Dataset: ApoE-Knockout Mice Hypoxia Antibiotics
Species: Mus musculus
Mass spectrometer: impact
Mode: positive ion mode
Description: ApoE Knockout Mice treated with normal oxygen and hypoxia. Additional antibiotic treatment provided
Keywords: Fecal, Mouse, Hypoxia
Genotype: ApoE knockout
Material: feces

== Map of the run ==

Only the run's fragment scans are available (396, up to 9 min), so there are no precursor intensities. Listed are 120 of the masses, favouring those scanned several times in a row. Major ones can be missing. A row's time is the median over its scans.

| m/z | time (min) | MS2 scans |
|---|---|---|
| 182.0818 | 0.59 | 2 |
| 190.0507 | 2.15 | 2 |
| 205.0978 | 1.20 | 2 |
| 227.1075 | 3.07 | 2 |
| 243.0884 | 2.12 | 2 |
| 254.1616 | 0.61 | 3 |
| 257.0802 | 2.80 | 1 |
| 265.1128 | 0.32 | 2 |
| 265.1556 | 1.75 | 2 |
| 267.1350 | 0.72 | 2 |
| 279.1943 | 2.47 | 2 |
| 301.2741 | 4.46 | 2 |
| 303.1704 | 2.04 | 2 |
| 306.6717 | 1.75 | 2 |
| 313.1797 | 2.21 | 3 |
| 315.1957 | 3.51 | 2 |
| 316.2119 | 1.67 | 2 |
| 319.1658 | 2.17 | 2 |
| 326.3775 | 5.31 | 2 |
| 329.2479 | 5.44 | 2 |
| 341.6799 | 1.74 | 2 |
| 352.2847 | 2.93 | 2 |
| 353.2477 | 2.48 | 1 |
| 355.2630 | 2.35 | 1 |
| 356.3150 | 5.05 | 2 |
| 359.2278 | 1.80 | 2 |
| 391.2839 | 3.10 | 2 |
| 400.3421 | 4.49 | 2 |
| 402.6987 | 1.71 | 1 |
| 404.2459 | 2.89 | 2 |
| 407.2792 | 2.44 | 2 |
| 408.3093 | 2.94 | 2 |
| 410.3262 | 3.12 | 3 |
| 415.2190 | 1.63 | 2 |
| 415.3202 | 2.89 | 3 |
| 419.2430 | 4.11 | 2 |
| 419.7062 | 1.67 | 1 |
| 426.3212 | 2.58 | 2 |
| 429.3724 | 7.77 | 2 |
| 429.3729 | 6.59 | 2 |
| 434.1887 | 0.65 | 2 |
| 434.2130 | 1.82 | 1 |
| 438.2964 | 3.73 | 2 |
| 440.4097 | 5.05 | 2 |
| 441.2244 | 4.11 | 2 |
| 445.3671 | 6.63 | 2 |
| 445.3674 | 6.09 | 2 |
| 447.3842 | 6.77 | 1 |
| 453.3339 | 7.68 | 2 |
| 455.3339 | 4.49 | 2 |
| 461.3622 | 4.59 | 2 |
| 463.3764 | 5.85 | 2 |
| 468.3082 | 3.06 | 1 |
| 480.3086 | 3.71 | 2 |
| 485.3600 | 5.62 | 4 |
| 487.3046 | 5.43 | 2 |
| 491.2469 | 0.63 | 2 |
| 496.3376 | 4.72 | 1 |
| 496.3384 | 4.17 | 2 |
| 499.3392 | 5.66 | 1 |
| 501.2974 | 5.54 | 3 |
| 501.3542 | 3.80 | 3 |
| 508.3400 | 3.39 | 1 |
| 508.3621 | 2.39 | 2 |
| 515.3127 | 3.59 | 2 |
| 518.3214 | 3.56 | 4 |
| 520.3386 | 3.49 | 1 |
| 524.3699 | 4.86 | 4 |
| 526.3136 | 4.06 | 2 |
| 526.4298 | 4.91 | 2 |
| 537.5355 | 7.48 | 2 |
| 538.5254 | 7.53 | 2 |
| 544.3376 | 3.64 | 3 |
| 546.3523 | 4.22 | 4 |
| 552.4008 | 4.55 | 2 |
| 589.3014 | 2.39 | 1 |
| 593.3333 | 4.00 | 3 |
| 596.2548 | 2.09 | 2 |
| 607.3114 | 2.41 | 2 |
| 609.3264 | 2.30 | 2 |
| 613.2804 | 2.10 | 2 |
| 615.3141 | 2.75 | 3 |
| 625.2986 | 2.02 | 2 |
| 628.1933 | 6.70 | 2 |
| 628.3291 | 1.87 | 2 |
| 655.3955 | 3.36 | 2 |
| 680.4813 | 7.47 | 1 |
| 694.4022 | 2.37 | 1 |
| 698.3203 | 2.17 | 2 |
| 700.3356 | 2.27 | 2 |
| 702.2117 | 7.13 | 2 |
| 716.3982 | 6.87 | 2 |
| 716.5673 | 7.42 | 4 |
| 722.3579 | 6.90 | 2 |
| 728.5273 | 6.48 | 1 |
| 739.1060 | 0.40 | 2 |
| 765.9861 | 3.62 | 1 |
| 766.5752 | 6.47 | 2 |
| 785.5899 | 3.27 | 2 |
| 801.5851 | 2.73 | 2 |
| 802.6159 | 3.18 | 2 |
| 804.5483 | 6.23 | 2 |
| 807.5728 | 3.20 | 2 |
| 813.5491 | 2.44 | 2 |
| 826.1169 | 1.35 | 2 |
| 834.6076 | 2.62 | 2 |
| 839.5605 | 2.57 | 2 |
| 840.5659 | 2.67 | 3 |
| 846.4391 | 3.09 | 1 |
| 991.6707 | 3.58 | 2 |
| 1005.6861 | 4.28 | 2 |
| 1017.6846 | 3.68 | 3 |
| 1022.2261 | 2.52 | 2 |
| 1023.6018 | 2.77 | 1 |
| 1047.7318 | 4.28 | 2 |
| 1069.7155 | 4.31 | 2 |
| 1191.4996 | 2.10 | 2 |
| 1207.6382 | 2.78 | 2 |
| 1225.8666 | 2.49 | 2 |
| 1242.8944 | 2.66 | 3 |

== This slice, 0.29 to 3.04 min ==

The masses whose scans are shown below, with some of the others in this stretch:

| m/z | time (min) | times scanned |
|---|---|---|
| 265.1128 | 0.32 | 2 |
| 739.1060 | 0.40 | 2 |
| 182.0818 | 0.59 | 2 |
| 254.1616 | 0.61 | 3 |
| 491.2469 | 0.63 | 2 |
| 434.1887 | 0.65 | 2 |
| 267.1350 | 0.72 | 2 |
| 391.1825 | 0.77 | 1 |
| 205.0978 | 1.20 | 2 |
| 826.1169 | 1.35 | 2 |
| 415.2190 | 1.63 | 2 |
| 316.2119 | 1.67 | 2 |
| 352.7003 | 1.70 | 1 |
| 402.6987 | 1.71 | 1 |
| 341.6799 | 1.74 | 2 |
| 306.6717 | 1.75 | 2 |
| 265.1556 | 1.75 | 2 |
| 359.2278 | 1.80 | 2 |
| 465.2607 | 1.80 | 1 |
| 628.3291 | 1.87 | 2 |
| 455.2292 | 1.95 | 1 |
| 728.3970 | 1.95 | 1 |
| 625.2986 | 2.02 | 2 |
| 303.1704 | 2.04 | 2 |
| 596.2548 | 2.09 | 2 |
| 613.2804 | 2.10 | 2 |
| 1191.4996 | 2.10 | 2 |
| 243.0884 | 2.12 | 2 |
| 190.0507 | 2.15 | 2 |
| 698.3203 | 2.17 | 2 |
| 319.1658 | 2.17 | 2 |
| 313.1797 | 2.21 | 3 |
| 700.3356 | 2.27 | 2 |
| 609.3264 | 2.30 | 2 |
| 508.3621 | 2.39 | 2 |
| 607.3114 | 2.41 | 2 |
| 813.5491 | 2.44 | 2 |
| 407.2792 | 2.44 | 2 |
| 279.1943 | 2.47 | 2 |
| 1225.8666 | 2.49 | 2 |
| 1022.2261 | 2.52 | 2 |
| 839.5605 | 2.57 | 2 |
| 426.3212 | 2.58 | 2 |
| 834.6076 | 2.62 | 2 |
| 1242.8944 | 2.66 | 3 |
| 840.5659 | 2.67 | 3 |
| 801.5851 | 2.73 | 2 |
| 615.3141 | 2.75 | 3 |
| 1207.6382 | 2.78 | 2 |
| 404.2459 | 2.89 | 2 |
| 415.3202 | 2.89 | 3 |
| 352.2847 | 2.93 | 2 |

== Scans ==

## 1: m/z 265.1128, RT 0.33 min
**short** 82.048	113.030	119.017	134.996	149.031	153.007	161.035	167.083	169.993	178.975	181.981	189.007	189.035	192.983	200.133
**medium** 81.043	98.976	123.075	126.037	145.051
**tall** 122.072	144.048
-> Fragments: 144.048 C6H10NOS+, 122.072 C6H8N3+. Ion formula C12H17N4OS+; adduct and structure open.

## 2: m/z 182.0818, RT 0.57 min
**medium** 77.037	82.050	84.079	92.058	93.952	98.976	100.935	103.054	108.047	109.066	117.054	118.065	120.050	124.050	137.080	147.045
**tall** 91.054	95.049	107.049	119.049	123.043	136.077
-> Level 3: C9H11NO3 | [M+H]+ | Tyrosine or isomer | NC(Cc1ccc(O)cc1)C(=O)O. (Carboxylic acids and derivatives)

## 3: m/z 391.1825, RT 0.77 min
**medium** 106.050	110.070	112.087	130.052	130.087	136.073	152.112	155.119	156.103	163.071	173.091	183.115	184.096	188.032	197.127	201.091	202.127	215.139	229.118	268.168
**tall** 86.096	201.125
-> Small ions: 156.103 C8H14NO2+, 155.119 C8H15N2O+, 130.087 C6H12NO2+, 106.050 C3H8NO3+, 86.096 C5H12N+.

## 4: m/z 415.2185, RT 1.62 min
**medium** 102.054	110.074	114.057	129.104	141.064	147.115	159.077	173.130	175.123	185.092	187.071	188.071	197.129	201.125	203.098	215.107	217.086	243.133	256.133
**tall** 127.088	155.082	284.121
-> Ion C18H31N4O7+, likely [M+H]+ of C18H30N4O7; structure open. Class: Polypeptides. A better scan would help confirm this.

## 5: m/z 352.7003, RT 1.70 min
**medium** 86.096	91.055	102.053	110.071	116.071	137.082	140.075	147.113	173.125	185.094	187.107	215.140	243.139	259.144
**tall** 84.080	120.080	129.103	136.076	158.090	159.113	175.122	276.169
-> Small ions: 120.080 C8H10N+, 116.071 C5H10NO2+, 110.071 C5H8N3+, 91.055 C7H7+, 84.080 C5H10N+.

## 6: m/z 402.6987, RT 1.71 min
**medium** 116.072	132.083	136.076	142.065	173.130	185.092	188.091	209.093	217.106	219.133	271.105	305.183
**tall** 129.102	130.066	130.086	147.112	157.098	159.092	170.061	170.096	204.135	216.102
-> Small ions: 170.096 C12H12N+, 159.092 C10H11N2+, 142.065 C10H8N+, 130.066 C9H8N+, 116.072 C5H10NO2+.

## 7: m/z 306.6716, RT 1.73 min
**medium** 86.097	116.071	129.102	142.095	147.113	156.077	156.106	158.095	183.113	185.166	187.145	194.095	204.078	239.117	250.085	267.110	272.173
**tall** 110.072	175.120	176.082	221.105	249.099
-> Small ions: 86.097 C5H12N+.

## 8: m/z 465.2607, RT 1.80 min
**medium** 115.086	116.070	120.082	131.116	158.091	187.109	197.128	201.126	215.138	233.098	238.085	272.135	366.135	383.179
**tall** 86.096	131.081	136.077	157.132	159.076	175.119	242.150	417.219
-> Small ions: 136.077 C8H10NO+, 131.081 C5H11N2O2+, 120.082 C8H10N+, 86.096 C5H12N+.

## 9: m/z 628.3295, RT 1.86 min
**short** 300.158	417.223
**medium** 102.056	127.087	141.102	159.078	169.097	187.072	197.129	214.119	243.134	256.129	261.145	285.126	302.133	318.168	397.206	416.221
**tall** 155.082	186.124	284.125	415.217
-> Assigned product ions: 302.133 C7H20N5O8+, 243.134 C11H19N2O4+, 214.119 C9H16N3O3+, 186.124 C8H16N3O2+, 155.082 C7H11N2O2+, 127.087 C6H11N2O+. Ion C27H46N7O10+, likely [M+H]+ of C27H45N7O10; structure open.
Chance of each structure for C27H45N7O10 [M+H]+: CCC(C)C(NC(=O)C(CCC(=O)O)NC(=O)CNC(=O)C1CCCN1C(=O)C(NC(=O)C(N)CC(N)=O)C(C)C)C(=O)O (in silico): 8%; CC(C)CC(NC(=O)C(CCC(=O)O)NC(=O)CNC(=O)C1CCCN1C(=O)C(NC(=O)C(N)CC(N)=O)C(C)C)C(=O)O (in silico): 3%; not listed: 89%

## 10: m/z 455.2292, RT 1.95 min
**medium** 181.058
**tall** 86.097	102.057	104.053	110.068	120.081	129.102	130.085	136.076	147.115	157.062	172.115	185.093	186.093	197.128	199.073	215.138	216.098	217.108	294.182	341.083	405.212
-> Small ions: 120.081 C8H10N+, 86.097 C5H12N+.

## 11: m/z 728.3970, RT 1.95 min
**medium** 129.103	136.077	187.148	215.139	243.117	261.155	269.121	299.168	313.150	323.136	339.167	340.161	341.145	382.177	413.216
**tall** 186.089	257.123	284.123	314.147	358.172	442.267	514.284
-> Small ions: 136.077 C8H10NO+, 129.103 C6H13N2O+.

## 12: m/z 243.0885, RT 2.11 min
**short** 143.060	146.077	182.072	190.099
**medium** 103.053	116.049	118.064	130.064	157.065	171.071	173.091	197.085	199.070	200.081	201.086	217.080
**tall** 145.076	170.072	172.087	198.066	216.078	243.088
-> [M+H]+ of lumichrome (C12H10N4O2); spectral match. c1c(C)c(C)cc2nc3c(=O)[nH]c(=O)[nH]c3nc12 Isomers are not excluded. Compound class: Organoheterocyclic compounds > Pteridines and derivatives.

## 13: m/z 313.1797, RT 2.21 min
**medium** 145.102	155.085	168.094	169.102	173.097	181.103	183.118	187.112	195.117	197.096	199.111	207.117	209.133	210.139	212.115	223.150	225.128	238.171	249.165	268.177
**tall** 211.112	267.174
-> Peaks explained: 267.174 C19H23O+, 225.128 C16H17O+, 211.112 C15H15O+, 187.112 C13H15O+, 173.097 C12H13O+, 169.102 C13H13+. Ion C20H25O3+, likely [M+H]+ of C20H24O3; structure open.
Chance of each structure for C20H24O3 [M+H]+: CCc1c(C)ccc2c1C(=O)CC1C3(C)CCCC21COC3=O: 26%; C=C(C)c1ccc2c(c1)C(=O)CC1C(C)(C(=O)O)CCCC21C (in silico): 8%; CCc1c(C)ccc2c1C(=O)CC1C3(C)CCCC21OCC3=O: 4%; not listed: 62%

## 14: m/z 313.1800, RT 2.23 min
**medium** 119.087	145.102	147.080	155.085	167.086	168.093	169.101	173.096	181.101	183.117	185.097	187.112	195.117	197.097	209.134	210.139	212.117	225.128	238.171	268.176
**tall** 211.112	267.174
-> Assigned ions: 267.174 C19H23O+, 225.128 C16H17O+, 211.112 C15H15O+, 187.112 C13H15O+, 183.117 C14H15+, 169.101 C13H13+. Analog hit: 9-hydroxy-1,4a-dimethyl-7-propan-2-yl-2,3,4,9,10,10a-hexahydrophenanthrene-1-carboxylic acid | CC(C)c1ccc2c(c1)C(O)CC1C(C)(C(=O)O)CCCC21C | [M+H-H2O]+ | delta +13.9793 | +O -H2. That gives C20H25O3+. The formula is firmer than the structure.

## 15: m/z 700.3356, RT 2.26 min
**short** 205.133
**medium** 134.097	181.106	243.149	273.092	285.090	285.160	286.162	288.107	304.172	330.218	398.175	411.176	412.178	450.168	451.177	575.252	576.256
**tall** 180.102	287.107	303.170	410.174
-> Fragment formulas: 303.170 C17H23N2O3+, 180.102 C10H14NO2+. Ion C35H50N5O8S+, likely [M+H]+ of C35H49N5O8S; structure open. Class: Tetrapyrroles and derivatives.
Chance of each structure for C35H49N5O8S [M+H]+: CCC1=C(C)C(Cc2[nH]c(Cc3[nH]c(CC4NC(=O)C(C)=C4CC)c(C)c3CCC(=O)O)c(CCC(=O)NCCS(=O)(=O)O)c2C)NC1=O (in silico): 6%; CCC1=C(C)C(Cc2[nH]c(Cc3[nH]c(CC4NC(=O)C(C)=C4CC)c(C)c3CCC(=O)NCCS(=O)(=O)O)c(CCC(=O)O)c2C)NC1=O (in silico): 5%; not listed: 89%

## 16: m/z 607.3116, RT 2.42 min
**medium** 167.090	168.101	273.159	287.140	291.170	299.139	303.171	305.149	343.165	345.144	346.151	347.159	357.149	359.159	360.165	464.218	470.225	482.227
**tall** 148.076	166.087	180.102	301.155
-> Ion C33H43N4O7+, likely [M+H]+ of C33H42N4O7; structure open. Class: Tetrapyrroles and derivatives.

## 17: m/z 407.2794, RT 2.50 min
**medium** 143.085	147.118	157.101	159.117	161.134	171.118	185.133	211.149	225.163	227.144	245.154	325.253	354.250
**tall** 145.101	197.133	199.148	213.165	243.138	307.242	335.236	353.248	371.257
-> Fragment formulas: 353.248 C24H33O2+, 213.165 C16H21+. 3-alpha-7-beta-12-keto, C24H38O5, [M+H]+, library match (level 2). SMILES CC(CCC(=O)O)C1CCC2C3C(O)CC4CC(O)CCC4(C)C3CC(=O)C12C

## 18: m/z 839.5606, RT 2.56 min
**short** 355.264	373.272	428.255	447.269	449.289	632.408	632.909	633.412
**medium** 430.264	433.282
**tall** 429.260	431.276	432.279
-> Ion formula C48H80NaO10+; adduct and structure open. Class: Steroids and steroid derivatives.

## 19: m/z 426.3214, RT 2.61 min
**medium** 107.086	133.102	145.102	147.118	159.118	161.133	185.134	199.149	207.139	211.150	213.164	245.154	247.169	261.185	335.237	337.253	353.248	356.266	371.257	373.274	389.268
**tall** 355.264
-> [M+NH4]+ of C24H40O5. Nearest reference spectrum cholic acid, OC(=O)CCC(C)C1CCC2C3C(O)CC4CC(O)CCC4(C)C3CC(O)C12C; the fit is partial, so an isomer is as likely. Class: Lipids and lipid-like molecules > Steroids and steroid derivatives.

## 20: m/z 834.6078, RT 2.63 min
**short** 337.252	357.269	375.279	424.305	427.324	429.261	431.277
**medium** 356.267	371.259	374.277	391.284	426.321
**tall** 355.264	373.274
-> Comes out with scan 19, and the two masses fit one molecule, C24H40O5, as [M+NH4]+ there and [2M+NH4]+ here. That would make the ion C48H84NO10+.

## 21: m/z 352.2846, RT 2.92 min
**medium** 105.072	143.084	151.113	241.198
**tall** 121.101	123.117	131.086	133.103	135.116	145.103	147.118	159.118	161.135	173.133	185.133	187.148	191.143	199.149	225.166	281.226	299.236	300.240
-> Fragment formulas: 281.226 C21H29+, 147.118 C11H15+. Ion C21H38NO3+, likely [M+NH4]+ of C21H34O3; structure open.

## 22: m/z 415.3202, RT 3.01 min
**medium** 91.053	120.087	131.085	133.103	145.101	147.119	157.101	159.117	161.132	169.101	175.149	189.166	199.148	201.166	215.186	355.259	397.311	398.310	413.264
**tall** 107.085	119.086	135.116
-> Ion formula C27H43O3+; adduct and structure open.
Chance of each structure: delta7-Dafachronic acid, CC(CCCC(C)C1CCC2C3=CCC4CC(=O)CCC4(C)C3CCC21C)C(=O)O as [M+H]+: 6%; C=CCOC(=O)CCC(C)C1CCC2C3CC=C4CC(O)CCC4(C)C3CCC12C as [M+H]+: 6%; Cabralealactone, CC1(C2CCC3(C)C2CCC2C4(C)CCC(=O)C(C)(C)C4CCC23C)CCC(=O)O1 as [M+H]+: 4%; 1beta,3alpha,7alpha-trihydroxy-5beta-cholestan-26-oic acid, CC(CCCC(C)C1CCC2C3C(O)CC4CC(O)CC(O)C4(C)C3CCC12C)C(=O)O as [M+H-2H2O]+: 4%; not listed: 80%

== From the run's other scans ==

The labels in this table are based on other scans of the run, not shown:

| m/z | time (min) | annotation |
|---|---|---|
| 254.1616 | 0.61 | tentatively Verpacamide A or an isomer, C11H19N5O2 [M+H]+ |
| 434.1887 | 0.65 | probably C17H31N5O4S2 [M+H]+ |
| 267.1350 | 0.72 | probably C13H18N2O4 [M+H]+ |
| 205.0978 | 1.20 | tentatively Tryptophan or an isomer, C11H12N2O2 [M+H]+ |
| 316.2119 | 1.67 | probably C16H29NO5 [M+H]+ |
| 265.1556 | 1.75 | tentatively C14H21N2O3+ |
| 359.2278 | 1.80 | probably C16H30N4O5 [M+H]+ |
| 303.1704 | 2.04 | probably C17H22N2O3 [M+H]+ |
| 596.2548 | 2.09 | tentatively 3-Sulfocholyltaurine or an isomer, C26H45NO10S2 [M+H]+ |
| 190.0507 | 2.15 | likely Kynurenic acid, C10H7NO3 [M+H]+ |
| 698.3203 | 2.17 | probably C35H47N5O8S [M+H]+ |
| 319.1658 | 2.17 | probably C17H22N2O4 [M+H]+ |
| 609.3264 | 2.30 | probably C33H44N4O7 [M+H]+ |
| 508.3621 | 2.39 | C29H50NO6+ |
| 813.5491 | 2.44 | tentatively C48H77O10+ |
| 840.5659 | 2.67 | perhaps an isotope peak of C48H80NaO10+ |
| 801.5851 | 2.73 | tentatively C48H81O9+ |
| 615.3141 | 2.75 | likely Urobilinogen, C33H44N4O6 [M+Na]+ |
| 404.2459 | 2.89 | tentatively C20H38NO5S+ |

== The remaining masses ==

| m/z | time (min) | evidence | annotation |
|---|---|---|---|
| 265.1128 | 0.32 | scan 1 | C12H17N4OS+ |
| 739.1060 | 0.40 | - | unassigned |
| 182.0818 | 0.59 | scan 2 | tentatively Tyrosine or an isomer, C9H11NO3 [M+H]+ |
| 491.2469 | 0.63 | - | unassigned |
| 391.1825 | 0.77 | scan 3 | unassigned |
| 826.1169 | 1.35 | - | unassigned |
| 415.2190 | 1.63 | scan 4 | probably C18H30N4O7 [M+H]+ |
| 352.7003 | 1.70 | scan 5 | unassigned |
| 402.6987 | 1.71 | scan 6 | unassigned |
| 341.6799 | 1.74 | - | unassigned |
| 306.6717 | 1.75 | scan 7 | unassigned |
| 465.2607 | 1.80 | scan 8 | unassigned |
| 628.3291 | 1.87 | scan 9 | probably C27H45N7O10 [M+H]+ |
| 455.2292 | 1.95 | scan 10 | unassigned |
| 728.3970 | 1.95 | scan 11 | unassigned |
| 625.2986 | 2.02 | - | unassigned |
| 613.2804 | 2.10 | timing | probably [M+NH4]+ of the molecule that gives 596.2548 (tentatively 3-Sulfocholyltaurine or an isomer) |
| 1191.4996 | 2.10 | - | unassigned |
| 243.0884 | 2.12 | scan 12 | putatively lumichrome, C12H10N4O2 [M+H]+ |
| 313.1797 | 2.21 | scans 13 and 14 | probably C20H24O3 [M+H]+ |
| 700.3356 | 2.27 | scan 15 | probably C35H49N5O8S [M+H]+ |
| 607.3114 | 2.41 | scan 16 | probably C33H42N4O7 [M+H]+ |
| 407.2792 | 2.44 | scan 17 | putatively 3-alpha-7-beta-12-keto, C24H38O5 [M+H]+ |
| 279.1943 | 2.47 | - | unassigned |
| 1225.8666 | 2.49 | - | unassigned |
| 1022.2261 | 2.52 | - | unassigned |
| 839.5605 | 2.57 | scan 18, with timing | probably [2M+Na]+ of the molecule that gives 426.3212 (tentatively cholic acid or an isomer) |
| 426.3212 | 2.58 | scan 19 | tentatively cholic acid or an isomer, C24H40O5 [M+NH4]+ |
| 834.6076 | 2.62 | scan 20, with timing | probably [2M+NH4]+ of the molecule that gives 426.3212 (tentatively cholic acid or an isomer) |
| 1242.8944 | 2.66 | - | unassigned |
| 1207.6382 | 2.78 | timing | probably [2M+Na]+ of the molecule that gives 615.3141 (likely Urobilinogen) |
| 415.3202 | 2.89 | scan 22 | C27H43O3+ |
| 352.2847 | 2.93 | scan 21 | probably C21H34O3 [M+NH4]+ |

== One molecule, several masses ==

- At 2.09 min, 2 masses probably come from one molecule, tentatively 3-Sulfocholyltaurine or an isomer (C26H45NO10S2): 596.2548 [M+H]+ and 613.2804 [M+NH4]+.
- At 2.58 min, 3 masses probably come from one molecule, tentatively cholic acid or an isomer (C24H40O5): 426.3212 [M+NH4]+, 839.5605 [2M+Na]+ and 834.6076 [2M+NH4]+.
- At 2.75 min, 2 masses probably come from one molecule, likely Urobilinogen (C33H44N4O6): 615.3141 [M+Na]+ and 1207.6382 [2M+Na]+.